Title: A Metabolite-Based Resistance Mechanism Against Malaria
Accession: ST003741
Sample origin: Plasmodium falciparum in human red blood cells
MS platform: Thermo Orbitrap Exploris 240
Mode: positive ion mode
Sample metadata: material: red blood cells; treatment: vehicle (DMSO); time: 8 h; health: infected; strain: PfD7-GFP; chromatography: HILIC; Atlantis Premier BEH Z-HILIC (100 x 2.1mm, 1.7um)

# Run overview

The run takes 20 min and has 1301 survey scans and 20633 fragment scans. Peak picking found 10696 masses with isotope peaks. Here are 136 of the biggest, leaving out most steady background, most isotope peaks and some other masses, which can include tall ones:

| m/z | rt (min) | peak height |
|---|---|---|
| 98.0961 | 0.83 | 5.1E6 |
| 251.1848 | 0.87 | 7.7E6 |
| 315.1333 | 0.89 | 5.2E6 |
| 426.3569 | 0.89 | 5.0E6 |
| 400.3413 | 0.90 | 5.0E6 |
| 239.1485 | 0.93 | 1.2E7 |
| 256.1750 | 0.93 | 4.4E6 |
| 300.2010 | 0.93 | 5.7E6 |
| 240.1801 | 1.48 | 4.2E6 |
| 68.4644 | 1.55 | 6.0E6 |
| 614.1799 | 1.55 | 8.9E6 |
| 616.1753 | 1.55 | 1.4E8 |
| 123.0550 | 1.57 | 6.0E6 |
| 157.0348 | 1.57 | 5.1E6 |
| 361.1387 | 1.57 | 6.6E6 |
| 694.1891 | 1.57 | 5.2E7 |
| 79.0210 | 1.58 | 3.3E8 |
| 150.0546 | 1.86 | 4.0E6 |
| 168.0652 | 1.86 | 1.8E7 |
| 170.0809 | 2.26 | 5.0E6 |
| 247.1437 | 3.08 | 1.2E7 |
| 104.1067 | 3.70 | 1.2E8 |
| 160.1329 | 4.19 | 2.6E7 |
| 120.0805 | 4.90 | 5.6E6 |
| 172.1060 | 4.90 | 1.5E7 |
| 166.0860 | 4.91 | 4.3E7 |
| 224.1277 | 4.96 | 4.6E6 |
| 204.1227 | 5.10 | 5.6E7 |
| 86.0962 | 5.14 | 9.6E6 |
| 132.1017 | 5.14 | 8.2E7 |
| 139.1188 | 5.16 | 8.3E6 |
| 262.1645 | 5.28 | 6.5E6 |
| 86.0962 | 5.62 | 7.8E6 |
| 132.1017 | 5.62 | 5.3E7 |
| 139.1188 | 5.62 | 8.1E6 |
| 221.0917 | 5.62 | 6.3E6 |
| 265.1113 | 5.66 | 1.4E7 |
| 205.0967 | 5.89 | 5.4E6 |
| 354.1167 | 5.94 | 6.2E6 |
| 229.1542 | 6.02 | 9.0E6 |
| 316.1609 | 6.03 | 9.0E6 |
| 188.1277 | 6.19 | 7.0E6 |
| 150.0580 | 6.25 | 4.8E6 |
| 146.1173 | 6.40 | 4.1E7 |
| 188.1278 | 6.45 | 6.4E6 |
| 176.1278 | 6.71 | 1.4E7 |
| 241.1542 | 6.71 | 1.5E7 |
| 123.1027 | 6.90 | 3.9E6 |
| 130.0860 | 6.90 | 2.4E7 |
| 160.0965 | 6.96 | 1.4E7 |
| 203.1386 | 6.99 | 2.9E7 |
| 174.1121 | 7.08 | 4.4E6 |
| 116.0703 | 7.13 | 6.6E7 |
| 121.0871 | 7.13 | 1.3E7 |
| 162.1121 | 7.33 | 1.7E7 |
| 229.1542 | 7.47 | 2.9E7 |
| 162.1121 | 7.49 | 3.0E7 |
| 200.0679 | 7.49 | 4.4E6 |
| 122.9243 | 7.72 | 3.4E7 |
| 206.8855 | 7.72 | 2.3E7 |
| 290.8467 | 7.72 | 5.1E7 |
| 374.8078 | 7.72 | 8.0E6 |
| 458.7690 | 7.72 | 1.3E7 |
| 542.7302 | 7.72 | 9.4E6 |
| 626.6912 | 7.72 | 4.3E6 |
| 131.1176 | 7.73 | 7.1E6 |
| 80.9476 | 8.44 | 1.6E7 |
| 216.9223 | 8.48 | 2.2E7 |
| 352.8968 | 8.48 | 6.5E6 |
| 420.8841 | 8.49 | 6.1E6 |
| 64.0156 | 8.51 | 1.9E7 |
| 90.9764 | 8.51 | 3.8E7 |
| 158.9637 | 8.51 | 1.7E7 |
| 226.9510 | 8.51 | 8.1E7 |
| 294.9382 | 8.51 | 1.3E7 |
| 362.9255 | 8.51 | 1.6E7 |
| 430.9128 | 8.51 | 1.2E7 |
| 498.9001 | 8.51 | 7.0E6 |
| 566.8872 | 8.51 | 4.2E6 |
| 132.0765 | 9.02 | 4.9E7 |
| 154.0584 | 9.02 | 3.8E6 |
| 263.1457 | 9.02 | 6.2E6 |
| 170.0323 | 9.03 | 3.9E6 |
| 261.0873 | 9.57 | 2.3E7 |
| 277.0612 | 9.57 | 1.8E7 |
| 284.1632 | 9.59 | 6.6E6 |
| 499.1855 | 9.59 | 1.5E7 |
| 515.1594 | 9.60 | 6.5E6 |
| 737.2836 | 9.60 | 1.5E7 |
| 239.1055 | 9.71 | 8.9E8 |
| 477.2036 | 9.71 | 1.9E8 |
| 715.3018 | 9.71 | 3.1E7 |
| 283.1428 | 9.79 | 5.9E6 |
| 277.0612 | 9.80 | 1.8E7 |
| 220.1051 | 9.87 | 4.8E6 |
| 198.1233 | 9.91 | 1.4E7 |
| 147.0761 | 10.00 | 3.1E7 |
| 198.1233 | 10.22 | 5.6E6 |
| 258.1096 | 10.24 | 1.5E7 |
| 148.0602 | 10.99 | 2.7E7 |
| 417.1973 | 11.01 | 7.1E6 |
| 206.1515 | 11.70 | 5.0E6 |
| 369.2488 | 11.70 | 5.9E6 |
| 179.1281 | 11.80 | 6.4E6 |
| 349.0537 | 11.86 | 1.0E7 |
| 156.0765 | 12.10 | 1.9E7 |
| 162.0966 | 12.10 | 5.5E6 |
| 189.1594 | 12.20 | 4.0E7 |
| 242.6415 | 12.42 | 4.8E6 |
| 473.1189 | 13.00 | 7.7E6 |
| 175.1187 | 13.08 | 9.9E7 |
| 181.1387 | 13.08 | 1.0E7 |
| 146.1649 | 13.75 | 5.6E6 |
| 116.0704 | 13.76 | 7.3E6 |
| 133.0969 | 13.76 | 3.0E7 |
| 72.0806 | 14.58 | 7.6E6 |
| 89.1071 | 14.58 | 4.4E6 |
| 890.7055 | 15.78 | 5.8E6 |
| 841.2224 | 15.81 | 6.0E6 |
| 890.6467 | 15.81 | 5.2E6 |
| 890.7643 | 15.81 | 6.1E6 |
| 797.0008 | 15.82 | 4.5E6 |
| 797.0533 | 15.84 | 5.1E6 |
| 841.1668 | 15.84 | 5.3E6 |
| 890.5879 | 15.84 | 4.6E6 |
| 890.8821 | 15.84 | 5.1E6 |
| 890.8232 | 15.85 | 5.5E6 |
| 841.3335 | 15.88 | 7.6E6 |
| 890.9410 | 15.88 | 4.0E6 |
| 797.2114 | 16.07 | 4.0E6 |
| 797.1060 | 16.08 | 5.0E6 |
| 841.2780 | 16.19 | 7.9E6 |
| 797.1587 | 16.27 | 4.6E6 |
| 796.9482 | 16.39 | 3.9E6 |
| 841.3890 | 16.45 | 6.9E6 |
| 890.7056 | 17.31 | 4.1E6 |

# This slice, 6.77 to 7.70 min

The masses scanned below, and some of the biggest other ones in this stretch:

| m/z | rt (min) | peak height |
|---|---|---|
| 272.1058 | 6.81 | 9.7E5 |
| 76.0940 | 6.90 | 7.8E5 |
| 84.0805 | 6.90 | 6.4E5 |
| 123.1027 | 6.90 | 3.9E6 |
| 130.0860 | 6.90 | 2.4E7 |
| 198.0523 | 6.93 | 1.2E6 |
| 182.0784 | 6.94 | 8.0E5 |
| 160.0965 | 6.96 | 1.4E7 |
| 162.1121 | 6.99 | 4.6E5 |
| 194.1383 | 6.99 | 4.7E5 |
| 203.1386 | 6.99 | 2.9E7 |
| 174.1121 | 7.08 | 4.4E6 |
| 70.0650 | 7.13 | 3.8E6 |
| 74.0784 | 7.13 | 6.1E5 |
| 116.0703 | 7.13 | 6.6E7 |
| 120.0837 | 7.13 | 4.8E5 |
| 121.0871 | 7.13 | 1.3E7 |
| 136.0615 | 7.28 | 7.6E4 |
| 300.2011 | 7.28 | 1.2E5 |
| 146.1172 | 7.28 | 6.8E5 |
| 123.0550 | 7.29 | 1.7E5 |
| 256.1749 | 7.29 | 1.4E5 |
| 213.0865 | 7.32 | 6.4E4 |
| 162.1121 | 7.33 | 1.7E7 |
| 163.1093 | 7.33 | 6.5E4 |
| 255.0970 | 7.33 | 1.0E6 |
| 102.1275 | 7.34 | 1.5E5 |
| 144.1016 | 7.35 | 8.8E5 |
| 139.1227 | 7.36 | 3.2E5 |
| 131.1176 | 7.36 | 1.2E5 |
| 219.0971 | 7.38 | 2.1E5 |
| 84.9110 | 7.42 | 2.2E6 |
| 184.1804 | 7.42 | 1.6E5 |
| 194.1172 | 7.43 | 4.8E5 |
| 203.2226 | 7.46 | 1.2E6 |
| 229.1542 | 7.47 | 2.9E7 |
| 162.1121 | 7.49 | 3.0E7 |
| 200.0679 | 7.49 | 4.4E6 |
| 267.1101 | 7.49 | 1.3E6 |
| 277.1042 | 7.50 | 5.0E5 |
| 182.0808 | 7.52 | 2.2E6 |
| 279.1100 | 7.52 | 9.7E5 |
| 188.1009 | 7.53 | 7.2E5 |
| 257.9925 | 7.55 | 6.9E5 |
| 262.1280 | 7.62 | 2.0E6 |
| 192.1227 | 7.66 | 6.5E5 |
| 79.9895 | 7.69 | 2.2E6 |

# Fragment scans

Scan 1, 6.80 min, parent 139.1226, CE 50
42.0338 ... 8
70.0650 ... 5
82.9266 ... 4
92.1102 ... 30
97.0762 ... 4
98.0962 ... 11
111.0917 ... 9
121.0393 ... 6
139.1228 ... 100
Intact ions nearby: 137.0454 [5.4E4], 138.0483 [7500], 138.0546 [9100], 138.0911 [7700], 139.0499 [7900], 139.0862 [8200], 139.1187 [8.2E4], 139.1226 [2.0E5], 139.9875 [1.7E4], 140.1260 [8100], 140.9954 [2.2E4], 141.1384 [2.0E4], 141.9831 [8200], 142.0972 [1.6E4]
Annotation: Composition C8H15N2+; not identified further.

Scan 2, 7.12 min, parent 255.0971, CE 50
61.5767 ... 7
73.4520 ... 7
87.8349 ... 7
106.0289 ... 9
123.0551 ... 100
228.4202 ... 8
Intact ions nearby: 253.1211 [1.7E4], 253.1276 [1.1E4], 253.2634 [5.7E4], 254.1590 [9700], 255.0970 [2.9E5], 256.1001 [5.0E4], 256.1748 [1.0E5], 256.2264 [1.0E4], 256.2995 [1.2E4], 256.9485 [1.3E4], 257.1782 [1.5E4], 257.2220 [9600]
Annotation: Composition C11H15N2O5+; not identified further. Confidence 1.00.
Fragment ions: 106.0289 C6H4NO+; 123.0551 C6H7N2O+

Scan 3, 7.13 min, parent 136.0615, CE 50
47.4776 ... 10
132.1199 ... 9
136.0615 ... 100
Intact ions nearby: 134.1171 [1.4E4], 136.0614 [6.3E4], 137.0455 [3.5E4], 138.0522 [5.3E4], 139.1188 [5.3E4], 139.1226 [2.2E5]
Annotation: Tentative composition C5H6N5+. This scan alone may not settle the call.

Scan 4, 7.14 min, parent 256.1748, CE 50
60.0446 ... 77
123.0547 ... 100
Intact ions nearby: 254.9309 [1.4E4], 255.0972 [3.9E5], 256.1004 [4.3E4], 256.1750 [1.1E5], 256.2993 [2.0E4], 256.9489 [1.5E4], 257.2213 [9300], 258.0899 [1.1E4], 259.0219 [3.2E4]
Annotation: Composition C10H26NO6+; not identified further. This ion alone may not settle the call. Some main peaks are unassigned, so the spectrum may be mixed.

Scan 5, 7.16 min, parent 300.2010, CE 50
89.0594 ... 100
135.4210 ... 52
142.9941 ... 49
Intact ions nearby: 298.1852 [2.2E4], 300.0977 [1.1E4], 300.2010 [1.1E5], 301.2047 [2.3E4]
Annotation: Composition C12H30NO7+; not identified further. This ion alone may not settle the call. Some main peaks are unassigned, so the spectrum may be mixed.

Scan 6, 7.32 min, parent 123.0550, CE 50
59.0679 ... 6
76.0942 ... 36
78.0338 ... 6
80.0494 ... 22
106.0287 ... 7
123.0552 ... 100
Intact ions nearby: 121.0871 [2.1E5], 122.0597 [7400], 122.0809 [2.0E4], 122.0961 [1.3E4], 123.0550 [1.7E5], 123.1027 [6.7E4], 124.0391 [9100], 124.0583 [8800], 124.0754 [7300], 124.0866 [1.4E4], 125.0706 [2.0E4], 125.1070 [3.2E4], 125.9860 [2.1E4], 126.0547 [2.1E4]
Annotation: Composition C6H7N2O+; not identified further. May be an in-source fragment.

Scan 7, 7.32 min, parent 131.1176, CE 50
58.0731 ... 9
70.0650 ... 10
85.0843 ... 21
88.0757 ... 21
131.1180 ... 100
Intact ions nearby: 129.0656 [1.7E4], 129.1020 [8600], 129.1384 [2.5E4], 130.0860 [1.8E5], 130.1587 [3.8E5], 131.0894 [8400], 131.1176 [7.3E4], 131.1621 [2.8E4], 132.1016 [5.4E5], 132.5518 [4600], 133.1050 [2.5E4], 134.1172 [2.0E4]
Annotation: Likely formula C6H14N2O ([M+H]+, ion C6H15N2O+). Confidence 0.83.
Fragment ions: 70.0650 C4H8N+ (C2H7NO lost); 88.0757 C4H10NO+ (C2H5N lost); 131.1180 C6H15N2O+ (precursor)
Candidates for C6H14N2O [M+H]+, with the chance of each: 1-Piperazineethanol, OCCN1CCNCC1 (0.10); other (0.90)

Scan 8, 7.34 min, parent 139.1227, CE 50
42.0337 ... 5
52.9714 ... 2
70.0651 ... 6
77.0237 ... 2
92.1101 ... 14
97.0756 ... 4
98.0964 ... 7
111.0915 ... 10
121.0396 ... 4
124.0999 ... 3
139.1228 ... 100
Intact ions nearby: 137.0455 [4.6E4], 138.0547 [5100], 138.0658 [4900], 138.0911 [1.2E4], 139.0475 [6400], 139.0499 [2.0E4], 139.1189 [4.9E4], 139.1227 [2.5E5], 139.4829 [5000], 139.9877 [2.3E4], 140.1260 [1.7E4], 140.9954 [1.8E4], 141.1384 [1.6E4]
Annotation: Composition C8H15N2+; not identified further. Confidence 1.00.
Fragment ions: 42.0337 C2H4N+ (C6H11N lost); 70.0651 C4H8N+ (C4H7N lost); 97.0756 C5H9N2+ (C3H6 lost); 98.0964 C6H12N+ (C2H3N lost); 111.0915 C6H11N2+ (C2H4 lost); 139.1228 C8H15N2+ (precursor)

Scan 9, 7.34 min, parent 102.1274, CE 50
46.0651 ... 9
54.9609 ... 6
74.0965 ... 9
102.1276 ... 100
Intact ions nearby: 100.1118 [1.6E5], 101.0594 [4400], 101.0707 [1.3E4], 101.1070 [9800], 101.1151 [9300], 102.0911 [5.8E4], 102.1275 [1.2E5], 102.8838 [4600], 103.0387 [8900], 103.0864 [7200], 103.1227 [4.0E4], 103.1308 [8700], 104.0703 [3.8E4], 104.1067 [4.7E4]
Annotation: Likely formula C6H15N ([M+H]+, ion C6H16N+). Confidence 0.83. Likely class: Organonitrogen compounds.
Fragment ions: 46.0651 C2H8N+ (C4H8 lost); 74.0965 C4H12N+ (C2H4 lost); 102.1276 C6H16N+ (precursor)
Candidates for C6H15N [M+H]+, with the chance of each: Triethylamine, CCN(CC)CC (0.48); hexylamine, CCCCCCN (0.07); other (0.45)

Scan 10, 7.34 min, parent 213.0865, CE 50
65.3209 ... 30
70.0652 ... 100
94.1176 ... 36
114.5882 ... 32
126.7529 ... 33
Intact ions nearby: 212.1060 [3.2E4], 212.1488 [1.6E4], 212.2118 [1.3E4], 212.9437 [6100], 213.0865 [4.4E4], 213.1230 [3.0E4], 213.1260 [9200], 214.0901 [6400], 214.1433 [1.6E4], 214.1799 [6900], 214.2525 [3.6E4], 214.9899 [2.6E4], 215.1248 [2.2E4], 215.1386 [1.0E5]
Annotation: Tentative composition C9H13N2O4+. This scan alone may not settle the call. Some main peaks are unassigned, so the spectrum may be mixed. The spectrum may be mixed.

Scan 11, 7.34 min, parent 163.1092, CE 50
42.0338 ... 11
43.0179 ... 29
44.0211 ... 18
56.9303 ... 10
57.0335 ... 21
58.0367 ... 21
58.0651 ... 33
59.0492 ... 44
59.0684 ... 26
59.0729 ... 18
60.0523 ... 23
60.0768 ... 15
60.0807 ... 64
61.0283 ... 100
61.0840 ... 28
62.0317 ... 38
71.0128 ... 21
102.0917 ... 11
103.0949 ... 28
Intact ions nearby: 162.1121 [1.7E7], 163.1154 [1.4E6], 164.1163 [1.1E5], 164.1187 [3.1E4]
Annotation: By mass alone: 102.0917 C5H12NO+, 61.0283 C2H5O2+, 60.0807 C3H10N+, 59.0492 C3H7O+, 58.0651 C3H8N+, 57.0335 C3H5O+, 43.0179 C2H3O+, 42.0338 C2H4N+. Formula: undetermined. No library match. The spectrum may be mixed.

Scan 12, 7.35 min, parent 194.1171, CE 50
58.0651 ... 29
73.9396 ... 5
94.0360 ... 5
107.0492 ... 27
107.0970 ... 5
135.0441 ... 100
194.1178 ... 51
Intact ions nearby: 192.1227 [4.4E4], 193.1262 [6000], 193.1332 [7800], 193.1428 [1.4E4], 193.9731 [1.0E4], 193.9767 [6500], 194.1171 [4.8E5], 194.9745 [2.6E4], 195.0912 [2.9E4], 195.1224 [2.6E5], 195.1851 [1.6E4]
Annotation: Mass differences fit C3H9N to 135.0441. By mass alone: 107.0492 C7H7O+, 58.0651 C3H8N+. Formula: undetermined. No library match.

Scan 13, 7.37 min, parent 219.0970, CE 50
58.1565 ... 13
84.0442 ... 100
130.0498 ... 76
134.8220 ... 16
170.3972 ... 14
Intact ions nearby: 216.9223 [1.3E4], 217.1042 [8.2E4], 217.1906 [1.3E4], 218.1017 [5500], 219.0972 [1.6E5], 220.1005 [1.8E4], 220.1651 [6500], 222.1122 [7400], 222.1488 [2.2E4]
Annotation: Likely formula C8H14N2O5 ([M+H]+, ion C8H15N2O5+). Confidence 0.83. Likely class: Carboxylic acids and derivatives.
Fragment ions: 84.0442 C4H6NO+; 130.0498 C5H8NO3+ (C3H7NO2 lost)

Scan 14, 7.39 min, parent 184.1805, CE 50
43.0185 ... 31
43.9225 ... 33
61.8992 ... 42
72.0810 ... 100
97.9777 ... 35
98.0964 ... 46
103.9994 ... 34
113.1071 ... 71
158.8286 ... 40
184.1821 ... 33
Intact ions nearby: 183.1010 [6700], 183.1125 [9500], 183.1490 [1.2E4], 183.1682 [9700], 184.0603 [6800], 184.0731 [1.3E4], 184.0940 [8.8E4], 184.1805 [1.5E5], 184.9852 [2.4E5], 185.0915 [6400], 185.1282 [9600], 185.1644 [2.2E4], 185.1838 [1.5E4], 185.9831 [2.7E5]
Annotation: Tentative composition C10H22N3+. Confidence 0.60.
Fragment ions: 72.0810 C4H10N+; 98.0964 C6H12N+ (C4H10N2 lost); 113.1071 C6H13N2+ (C4H9N lost); 184.1821 C10H22N3+ (precursor)

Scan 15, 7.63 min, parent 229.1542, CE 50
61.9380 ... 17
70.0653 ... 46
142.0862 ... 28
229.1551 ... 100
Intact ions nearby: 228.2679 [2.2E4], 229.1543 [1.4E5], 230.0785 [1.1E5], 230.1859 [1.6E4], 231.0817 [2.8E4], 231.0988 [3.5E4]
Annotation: Likely formula C11H20N2O3 ([M+H]+, ion C11H21N2O3+). Confidence 0.90. Likely class: Carboxylic acids and derivatives.
Fragment ions: 70.0653 C4H8N+; 142.0862 C7H12NO2+ (C4H9NO lost); 229.1551 C11H21N2O3+ (precursor)

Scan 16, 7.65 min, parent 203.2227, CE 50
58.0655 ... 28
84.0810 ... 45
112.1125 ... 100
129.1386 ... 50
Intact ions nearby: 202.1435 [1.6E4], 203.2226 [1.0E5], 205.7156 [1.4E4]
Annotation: C10H26N4, seen as [M+H]+; assigned to Spermine, NCCCNCCCCNCCCN. Confidence 0.93. Likely class: Organonitrogen compounds.
Fragment ions: 58.0655 C3H8N+; 84.0810 C5H10N+; 129.1386 C7H17N2+ (C3H10N2 lost)
Candidates for C10H26N4 [M+H]+, with the chance of each: Spermine, NCCCNCCCCNCCCN (0.93); other (0.07)

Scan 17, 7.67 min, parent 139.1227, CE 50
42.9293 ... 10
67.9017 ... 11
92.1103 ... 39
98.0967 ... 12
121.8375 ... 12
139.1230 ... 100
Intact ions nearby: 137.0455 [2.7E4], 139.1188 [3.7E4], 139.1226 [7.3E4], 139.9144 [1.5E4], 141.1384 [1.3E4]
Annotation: Composition C8H15N2+; not identified further. This scan alone may not settle the call.

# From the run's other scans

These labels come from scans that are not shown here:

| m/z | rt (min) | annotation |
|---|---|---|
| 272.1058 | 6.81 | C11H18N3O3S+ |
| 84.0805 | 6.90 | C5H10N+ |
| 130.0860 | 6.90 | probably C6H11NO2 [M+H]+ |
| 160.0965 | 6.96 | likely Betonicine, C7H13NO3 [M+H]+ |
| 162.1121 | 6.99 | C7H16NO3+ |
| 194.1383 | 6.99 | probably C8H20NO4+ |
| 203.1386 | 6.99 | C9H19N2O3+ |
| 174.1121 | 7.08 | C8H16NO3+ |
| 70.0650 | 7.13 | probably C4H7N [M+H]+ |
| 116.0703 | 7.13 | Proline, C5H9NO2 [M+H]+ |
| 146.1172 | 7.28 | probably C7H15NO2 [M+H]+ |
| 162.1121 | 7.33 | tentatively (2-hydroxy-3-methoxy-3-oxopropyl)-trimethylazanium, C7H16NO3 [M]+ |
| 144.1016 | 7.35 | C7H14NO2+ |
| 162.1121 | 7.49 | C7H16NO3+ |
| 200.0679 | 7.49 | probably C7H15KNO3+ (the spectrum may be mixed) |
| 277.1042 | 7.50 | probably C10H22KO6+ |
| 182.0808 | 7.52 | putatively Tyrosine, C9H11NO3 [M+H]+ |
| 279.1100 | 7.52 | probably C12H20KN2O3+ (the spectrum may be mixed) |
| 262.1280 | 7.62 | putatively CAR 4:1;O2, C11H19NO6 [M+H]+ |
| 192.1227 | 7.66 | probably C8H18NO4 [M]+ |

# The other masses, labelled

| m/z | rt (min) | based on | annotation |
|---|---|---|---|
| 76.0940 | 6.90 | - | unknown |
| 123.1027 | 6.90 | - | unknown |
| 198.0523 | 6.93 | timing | probably [M+K]+ of the molecule that gives 160.0965 (likely Betonicine) |
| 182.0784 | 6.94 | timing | probably [M+Na]+ of the molecule that gives 160.0965 (likely Betonicine) |
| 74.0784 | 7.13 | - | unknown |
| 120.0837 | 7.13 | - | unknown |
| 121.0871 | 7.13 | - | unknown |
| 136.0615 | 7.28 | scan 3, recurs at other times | tentatively C5H6N5+ (perhaps background, or a peak's tail) |
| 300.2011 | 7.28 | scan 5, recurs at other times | probably C12H30NO7+ (the spectrum may be mixed) (perhaps background, or a peak's tail) |
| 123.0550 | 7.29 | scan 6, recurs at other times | probably C6H7N2O+ (perhaps background, or a peak's tail) |
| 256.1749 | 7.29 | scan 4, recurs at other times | probably C10H26NO6+ (the spectrum may be mixed) (perhaps background, or a peak's tail) |
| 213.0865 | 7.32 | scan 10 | tentatively C9H13N2O4+ (the spectrum may be mixed) |
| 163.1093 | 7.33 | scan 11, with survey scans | probably an isotope peak of 162.1121 |
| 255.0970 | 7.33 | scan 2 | C11H15N2O5+ |
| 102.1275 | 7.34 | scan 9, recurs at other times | probably C6H15N [M+H]+ (perhaps background, or a peak's tail) |
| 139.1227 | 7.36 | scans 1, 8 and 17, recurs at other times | probably C8H15N2+ (perhaps background, or a peak's tail) |
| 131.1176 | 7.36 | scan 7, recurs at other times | probably C6H14N2O [M+H]+ (perhaps background, or a peak's tail) |
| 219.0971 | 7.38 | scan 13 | probably C8H14N2O5 [M+H]+ |
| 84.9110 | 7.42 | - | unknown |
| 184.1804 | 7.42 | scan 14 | tentatively C10H22N3+ |
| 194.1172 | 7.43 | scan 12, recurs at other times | unknown (perhaps background, or a peak's tail) |
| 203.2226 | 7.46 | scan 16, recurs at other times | Spermine, C10H26N4 [M+H]+ (perhaps background, or a peak's tail) |
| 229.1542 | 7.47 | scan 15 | probably C11H20N2O3 [M+H]+ |
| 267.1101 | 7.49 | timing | probably [M+K]+ of the molecule that gives 229.1542 (C11H20N2O3) |
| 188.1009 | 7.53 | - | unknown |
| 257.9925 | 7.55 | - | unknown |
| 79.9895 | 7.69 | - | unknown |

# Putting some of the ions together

- At 6.96 min, 3 masses probably come from one molecule, likely Betonicine (C7H13NO3): 160.0965 [M+H]+, 182.0784 [M+Na]+ and 198.0523 [M+K]+.
- At 7.47 min, 2 masses probably come from one molecule, C11H20N2O3: 229.1542 [M+H]+ and 267.1101 [M+K]+.